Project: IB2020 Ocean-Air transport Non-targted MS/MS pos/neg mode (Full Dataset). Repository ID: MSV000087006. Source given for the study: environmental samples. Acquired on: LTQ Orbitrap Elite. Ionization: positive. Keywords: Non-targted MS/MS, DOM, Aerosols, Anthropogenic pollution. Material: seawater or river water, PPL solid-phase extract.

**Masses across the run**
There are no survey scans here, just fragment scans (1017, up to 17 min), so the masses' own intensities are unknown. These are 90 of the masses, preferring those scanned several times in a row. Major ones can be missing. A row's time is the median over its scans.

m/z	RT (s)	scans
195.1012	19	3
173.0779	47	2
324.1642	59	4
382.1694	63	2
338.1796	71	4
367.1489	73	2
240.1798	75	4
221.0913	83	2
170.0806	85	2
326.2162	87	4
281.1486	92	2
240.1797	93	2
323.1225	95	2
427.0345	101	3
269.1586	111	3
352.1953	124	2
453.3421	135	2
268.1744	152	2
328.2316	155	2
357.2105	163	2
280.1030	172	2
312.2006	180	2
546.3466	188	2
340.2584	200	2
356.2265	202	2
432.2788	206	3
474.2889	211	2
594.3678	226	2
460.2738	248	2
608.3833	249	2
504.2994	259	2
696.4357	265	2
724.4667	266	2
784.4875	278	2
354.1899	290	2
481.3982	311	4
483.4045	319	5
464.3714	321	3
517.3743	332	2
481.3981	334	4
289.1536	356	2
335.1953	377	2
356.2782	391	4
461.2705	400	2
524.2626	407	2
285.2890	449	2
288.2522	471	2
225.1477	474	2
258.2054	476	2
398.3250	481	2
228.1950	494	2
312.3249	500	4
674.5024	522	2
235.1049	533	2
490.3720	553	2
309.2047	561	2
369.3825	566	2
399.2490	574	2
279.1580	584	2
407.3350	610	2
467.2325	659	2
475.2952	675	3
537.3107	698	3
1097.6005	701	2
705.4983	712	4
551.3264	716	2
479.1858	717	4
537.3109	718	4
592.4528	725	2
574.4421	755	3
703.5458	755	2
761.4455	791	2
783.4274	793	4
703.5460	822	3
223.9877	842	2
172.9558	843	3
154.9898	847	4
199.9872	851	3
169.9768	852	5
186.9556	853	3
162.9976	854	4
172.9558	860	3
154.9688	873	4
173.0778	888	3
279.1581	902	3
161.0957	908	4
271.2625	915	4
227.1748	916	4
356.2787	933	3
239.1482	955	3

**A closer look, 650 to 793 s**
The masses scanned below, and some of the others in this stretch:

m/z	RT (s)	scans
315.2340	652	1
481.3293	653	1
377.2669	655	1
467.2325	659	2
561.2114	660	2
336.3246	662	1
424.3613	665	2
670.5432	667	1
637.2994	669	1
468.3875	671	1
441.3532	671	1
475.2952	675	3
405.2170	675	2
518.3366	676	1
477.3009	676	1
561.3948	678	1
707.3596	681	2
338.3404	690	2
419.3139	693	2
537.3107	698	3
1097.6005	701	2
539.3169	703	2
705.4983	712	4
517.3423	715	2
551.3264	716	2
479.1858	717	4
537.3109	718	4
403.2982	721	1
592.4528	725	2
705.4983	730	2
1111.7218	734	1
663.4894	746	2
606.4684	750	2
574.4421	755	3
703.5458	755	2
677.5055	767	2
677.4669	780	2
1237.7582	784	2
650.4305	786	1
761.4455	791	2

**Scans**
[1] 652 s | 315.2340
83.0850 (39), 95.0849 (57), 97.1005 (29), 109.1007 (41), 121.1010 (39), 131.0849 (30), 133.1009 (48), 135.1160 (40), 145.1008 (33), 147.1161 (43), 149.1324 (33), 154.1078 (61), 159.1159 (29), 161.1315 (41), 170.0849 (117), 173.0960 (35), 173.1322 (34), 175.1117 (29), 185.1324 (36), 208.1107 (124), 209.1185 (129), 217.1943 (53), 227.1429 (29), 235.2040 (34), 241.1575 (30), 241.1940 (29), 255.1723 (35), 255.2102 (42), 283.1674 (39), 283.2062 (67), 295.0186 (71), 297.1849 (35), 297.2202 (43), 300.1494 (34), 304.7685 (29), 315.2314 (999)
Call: Mass differences fit CH4O to 283.2062. Low-mass fragments fit 109.1007 C8H13+, 97.1005 C7H13+, 95.0849 C7H11+, 83.0850 C6H11+. Formula: undetermined. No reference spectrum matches.

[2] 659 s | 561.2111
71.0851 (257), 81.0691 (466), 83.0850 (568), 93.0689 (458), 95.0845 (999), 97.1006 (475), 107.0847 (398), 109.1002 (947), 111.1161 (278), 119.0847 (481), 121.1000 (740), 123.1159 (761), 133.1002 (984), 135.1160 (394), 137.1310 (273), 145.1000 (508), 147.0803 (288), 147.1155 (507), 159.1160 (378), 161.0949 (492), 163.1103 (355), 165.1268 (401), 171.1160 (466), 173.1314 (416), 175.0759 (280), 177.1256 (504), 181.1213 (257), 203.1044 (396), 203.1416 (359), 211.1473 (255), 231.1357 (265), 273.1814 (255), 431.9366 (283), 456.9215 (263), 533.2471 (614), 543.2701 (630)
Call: Low-mass fragments fit 173.1314 C13H17+, 171.1160 C13H15+, 165.1268 C11H17O+, 161.0949 C11H13O+, 159.1160 C12H15+, 147.1155 C11H15+, 145.1000 C11H13+, 135.1160 C10H15+, 133.1002 C10H13+, 123.1159 C9H15+, 121.1000 C9H13+, 119.0847 C9H11+, 111.1161 C8H15+, 109.1002 C8H13+, 107.0847 C8H11+, 97.1006 C7H13+, 95.0845 C7H11+, 93.0689 C7H9+, 83.0850 C6H11+, 81.0691 C6H9+, 71.0851 C5H11+. Tentative formulas, best first: C20H37N2O16+ 0.33; C32H33O9+ 0.09. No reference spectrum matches.

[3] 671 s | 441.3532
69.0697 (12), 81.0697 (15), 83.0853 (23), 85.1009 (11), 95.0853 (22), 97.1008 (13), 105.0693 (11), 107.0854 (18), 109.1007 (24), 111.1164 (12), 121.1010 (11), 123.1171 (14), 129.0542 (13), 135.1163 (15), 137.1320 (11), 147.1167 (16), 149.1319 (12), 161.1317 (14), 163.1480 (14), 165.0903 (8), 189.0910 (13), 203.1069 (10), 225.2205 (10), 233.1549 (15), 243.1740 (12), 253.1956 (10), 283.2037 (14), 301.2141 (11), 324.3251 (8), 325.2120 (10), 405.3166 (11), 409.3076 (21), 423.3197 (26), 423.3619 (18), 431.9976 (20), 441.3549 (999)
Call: C24H50NaO5+; most likely C24H50O5 as [M+Na]+. No structure assigned. Class: Organooxygen compounds. Another ion of the same compound would help confirm this.
Peak assignments: 69.0697 = C5H9+; 81.0697 = C6H9+; 83.0853 = C6H11+; 85.1009 = C6H13+; 95.0853 = C7H11+; 97.1008 = C7H13+; 105.0693 = C8H9+; 107.0854 = C8H11+; 109.1007 = C8H13+; 111.1164 = C8H15+; 121.1010 = C9H13+; 123.1171 = C9H15+; 129.0542 = C6H9O3+; 135.1163 = C10H15+; 137.1320 = C10H17+; 147.1167 = C11H15+; 149.1319 = C11H17+; 161.1317 = C12H17+; 163.1480 = C12H19+; 225.2205 = C15H29O+; 441.3549 = C24H50NaO5+ precursor

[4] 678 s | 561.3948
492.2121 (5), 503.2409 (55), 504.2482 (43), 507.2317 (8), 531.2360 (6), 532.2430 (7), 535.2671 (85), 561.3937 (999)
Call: Composition C28H58NaO9+; not identified further. Another ion of the same compound would help confirm this.

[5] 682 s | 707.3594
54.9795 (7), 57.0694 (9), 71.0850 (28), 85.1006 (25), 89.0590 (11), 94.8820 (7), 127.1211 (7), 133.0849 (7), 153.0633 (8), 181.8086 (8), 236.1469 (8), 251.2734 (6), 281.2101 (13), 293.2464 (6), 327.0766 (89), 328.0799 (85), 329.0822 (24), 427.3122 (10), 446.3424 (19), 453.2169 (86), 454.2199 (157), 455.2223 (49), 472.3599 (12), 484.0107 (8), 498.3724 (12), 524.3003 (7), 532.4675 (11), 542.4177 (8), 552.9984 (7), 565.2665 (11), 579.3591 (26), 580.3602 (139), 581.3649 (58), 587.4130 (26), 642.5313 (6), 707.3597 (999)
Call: Low-mass fragments fit 89.0590 C4H9O2+, 85.1006 C6H13+, 71.0850 C5H11+, 57.0694 C4H9+. Formula: undetermined. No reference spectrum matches.

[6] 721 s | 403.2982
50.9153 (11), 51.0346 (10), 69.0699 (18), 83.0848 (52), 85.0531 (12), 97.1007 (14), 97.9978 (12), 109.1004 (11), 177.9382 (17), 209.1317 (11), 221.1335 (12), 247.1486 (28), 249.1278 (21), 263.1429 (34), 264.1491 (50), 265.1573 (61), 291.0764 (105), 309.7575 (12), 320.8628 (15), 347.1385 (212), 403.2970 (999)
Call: Low-mass fragments fit 109.1004 C8H13+, 97.1007 C7H13+, 83.0848 C6H11+, 69.0699 C5H9+. Formula: undetermined. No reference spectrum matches.

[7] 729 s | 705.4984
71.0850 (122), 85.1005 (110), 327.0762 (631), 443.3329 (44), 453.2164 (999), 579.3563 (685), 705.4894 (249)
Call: Best ion formula, uncertain: C45H70O4P+. Class: Organic phosphoric acids and derivatives.
Peak assignments: 71.0850 = C5H11+; 85.1005 = C6H13+; 327.0762 = C18H16O4P+; 453.2164 = C27H34O4P+; 579.3563 = C36H52O4P+; 705.4894 = C45H70O4P+ precursor
Candidates for C45H69O4P [M+H]+, with the chance of each: tris(2-nonylphenyl) phosphate, CCCCCCCCCc1ccccc1OP(=O)(Oc1ccccc1CCCCCCCCC)Oc1ccccc1CCCCCCCCC, p=9%; tris[2-(7-methyloctyl)phenyl] phosphate, CC(C)CCCCCCc1ccccc1OP(=O)(Oc1ccccc1CCCCCCC(C)C)Oc1ccccc1CCCCCCC(C)C, p=7%; tris(4-nonylphenyl) phosphate, CCCCCCCCCc1ccc(OP(=O)(Oc2ccc(CCCCCCCCC)cc2)Oc2ccc(CCCCCCCCC)cc2)cc1, p=7%; CCCCCCC(C)(C)c1ccc(OP(=O)(Oc2ccc(C(C)(C)CCCCCC)cc2)Oc2ccc(C(C)(C)CCCCCC)cc2)cc1 (in silico), p=4%; not listed, p=73%

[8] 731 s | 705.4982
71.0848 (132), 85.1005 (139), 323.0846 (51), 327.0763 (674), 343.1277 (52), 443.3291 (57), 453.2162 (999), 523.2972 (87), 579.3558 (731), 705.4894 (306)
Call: Best ion formula, uncertain: C45H70O4P+.
Peak assignments: 71.0848 = C5H11+; 85.1005 = C6H13+; 327.0763 = C18H16O4P+; 443.3291 = C32H43O+; 453.2162 = C27H34O4P+; 579.3558 = C36H52O4P+; 705.4894 = C45H70O4P+ precursor
Candidates for C45H69O4P [M+H]+, with the chance of each: tris(2-nonylphenyl) phosphate, CCCCCCCCCc1ccccc1OP(=O)(Oc1ccccc1CCCCCCCCC)Oc1ccccc1CCCCCCCCC, p=9%; tris[2-(7-methyloctyl)phenyl] phosphate, CC(C)CCCCCCc1ccccc1OP(=O)(Oc1ccccc1CCCCCCC(C)C)Oc1ccccc1CCCCCCC(C)C, p=7%; tris(4-nonylphenyl) phosphate, CCCCCCCCCc1ccc(OP(=O)(Oc2ccc(CCCCCCCCC)cc2)Oc2ccc(CCCCCCCCC)cc2)cc1, p=7%; CCCCCCC(C)(C)c1ccc(OP(=O)(Oc2ccc(C(C)(C)CCCCCC)cc2)Oc2ccc(C(C)(C)CCCCCC)cc2)cc1 (in silico), p=4%; not listed, p=73%

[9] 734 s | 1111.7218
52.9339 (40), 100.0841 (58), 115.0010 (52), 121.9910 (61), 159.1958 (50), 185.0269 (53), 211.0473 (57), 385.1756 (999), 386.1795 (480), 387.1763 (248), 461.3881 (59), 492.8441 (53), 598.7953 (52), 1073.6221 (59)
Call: Best ion formula, uncertain: C66H106NaO8P2+. Another ion of the same compound would help confirm this.

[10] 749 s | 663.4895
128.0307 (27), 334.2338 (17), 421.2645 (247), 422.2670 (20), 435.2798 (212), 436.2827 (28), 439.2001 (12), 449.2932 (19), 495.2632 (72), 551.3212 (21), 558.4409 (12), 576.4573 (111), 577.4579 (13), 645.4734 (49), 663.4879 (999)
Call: [M+Na]+ of C36H68N2O7; a weak lead is Topostin D (D640), CCCCCCCCCCCCCC(CC(=O)NCC(=O)NC(CO)C(=O)O)OC(=O)CCCCCCCCCCCC(C)C or something close to it. Class: Carboxylic acids and derivatives.
Peak assignments: 128.0307 = C3H7NNaO3+; 334.2338 = C18H33NNaO3+; 421.2645 = C21H38N2NaO5+; 435.2798 = C22H40N2NaO5+; 663.4879 = C36H68N2NaO7+ precursor

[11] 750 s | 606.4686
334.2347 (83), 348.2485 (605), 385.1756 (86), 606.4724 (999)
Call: Tentative formulas, best first: C36H64NO6+ 0.21. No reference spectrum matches.

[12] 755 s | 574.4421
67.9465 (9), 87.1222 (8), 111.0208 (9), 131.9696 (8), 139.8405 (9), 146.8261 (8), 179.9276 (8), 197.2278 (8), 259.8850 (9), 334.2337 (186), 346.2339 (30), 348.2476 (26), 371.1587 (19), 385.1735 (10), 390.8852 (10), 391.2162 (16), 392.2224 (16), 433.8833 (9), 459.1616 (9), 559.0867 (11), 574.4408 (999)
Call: Best ion formula, uncertain: C33H61NNaO5+. A better scan would help confirm this.
Peak assignments: 334.2337 = C18H33NNaO3+; 346.2339 = C19H33NNaO3+; 574.4408 = C33H61NNaO5+ precursor

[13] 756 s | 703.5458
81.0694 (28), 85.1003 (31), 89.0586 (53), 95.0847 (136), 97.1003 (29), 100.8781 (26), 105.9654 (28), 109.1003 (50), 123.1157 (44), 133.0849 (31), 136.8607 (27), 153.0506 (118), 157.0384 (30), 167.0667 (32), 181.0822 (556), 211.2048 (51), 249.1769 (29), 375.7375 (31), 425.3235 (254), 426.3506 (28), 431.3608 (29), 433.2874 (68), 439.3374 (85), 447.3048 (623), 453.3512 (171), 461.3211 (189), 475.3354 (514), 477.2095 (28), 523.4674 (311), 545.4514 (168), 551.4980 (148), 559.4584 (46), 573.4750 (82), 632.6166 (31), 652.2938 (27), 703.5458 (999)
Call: Best ion formula, uncertain: C41H76NaO7+.
Peak assignments: 81.0694 = C6H9+; 85.1003 = C6H13+; 95.0847 = C7H11+; 97.1003 = C7H13+; 109.1003 = C8H13+; 123.1157 = C9H15+; 153.0506 = C6H10NaO3+; 167.0667 = C7H12NaO3+; 181.0822 = C8H14NaO3+; 211.2048 = C14H27O+; 425.3235 = C25H45O5+; 439.3374 = C24H48NaO5+; 447.3048 = C25H44NaO5+; 453.3512 = C25H50NaO5+; 461.3211 = C26H46NaO5+; 475.3354 = C27H48NaO5+; 545.4514 = C33H62NaO4+; 551.4980 = C33H68NaO4+; 703.5458 = C41H76NaO7+ precursor

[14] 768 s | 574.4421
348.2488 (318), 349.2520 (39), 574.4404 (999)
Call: [M+Na]+ of C33H61NO5; a weak lead is CCCCC=CCCCCCCCC(=O)OC(CCCCCCCC)CCCCCCCC(=O)NCC(=O)O or something close to it. Class: Carboxylic acids and derivatives.
Peak assignments: 348.2488 = C19H35NNaO3+; 574.4404 = C33H61NNaO5+ precursor
Candidates for C33H61NO5 [M+Na]+, with the chance of each: CCCCC=CCCCCCCCC(=O)OC(CCCCCCCC)CCCCCCCC(=O)NCC(=O)O, p=20%; CC(C)CCCCCCC=CCCC(=O)OC(CCCCCCCCCCCC(C)C)CC(=O)NCC(=O)O (in silico), p=8%; not listed, p=72%

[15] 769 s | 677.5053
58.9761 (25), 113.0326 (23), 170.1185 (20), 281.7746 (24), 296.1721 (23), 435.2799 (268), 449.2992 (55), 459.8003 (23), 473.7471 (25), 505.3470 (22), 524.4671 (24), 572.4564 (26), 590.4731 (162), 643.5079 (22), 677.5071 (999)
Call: C37H70N2NaO7+; most likely C37H70N2O7 as [M+Na]+. No structure assigned. Class: Carboxylic acids and derivatives. A better scan would help confirm this.
Peak assignments: 435.2799 = C22H40N2NaO5+; 505.3470 = C28H50NaO6+; 677.5071 = C37H70N2NaO7+ precursor
Candidates for C37H70N2O7 [M+Na]+, with the chance of each: CC(C)CCCCCCCCCCCC(=O)OC(CCCCCCCCCCCC(C)C)CC(=O)NCC(=O)NC(CO)C(=O)O, p=43%; NAGlySer 15:0/17:0, CCCCCCCCCCCCCCC(=O)OC(CCCCCCCC)CCCCCCCC(=O)NCC(=O)NC(CO)C(=O)O, p=6%; CCCC(C)CCCCCCCCCC(CC(=O)NCC(=O)NC(CO)C(=O)O)OC(=O)CCCCCCCCCCCC(C)C, p=4%; not listed, p=47%

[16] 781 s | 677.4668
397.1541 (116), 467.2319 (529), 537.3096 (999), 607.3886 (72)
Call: Best ion formula, uncertain: C43H66O4P+.
Peak assignments: 397.1541 = C23H26O4P+; 467.2319 = C28H36O4P+; 537.3096 = C33H46O4P+; 607.3886 = C38H56O4P+ loss of C5H10
Candidates for C43H65O4P [M+H]+, with the chance of each: CCC(C)(C)c1ccc(OP(=O)(Oc2ccc(C(C)(C)CC)cc2C(C)(C)CC)Oc2ccc(C(C)(C)CC)cc2C(C)(C)CC)cc1 (in silico), p=17%; not listed, p=83%

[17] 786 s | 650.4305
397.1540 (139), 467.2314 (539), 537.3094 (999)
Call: Tentative formulas, best first: C40H61NO4P+ 0.26. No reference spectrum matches.

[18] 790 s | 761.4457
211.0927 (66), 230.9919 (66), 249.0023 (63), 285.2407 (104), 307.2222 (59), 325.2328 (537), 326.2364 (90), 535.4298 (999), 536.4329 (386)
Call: A weak lead: SQDG 28:0, C37H70O12S, [M+Na]+.
Peak assignments: 211.0927 = C9H16NaO4+; 285.2407 = C17H33O3+; 307.2222 = C17H32NaO3+; 325.2328 = C17H34NaO4+; 535.4298 = C31H60NaO5+

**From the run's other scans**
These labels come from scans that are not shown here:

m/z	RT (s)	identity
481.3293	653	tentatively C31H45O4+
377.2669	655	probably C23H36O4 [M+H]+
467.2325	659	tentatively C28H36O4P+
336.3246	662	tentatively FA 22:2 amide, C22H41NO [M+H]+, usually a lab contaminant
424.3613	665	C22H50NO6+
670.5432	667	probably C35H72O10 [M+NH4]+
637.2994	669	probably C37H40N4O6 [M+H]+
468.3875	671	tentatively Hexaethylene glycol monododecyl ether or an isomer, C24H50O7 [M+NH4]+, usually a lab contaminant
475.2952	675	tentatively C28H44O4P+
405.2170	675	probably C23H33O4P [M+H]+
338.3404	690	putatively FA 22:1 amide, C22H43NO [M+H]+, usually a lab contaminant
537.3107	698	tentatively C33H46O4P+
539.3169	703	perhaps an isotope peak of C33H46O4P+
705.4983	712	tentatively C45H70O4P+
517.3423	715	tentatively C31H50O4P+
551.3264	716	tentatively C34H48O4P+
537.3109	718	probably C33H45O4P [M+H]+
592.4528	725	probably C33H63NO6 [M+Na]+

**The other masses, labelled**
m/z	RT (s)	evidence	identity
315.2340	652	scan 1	unknown
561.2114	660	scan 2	unknown
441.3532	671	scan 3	probably C24H50O5 [M+Na]+
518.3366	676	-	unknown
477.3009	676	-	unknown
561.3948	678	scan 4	probably C28H58NaO9+
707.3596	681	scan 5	unknown
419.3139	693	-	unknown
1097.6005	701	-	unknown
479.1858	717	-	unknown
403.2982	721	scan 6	unknown
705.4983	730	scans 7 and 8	tentatively C45H70O4P+
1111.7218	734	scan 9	tentatively C66H106NaO8P2+
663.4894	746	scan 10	tentatively Topostin D (D640) or an isomer, C36H68N2O7 [M+Na]+
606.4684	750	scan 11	unknown
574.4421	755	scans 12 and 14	tentatively CCCCC=CCCCCCCCC(=O)OC(CCCCCCCC)CCCCCCCC(=O)NCC(=O)O or an isomer, C33H61NO5 [M+Na]+
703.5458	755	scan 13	tentatively C41H76NaO7+
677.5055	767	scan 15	probably C37H70N2O7 [M+Na]+
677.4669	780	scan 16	tentatively C43H66O4P+
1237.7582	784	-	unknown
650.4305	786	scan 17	unknown
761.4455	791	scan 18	tentatively SQDG 28:0, C37H70O12S [M+Na]+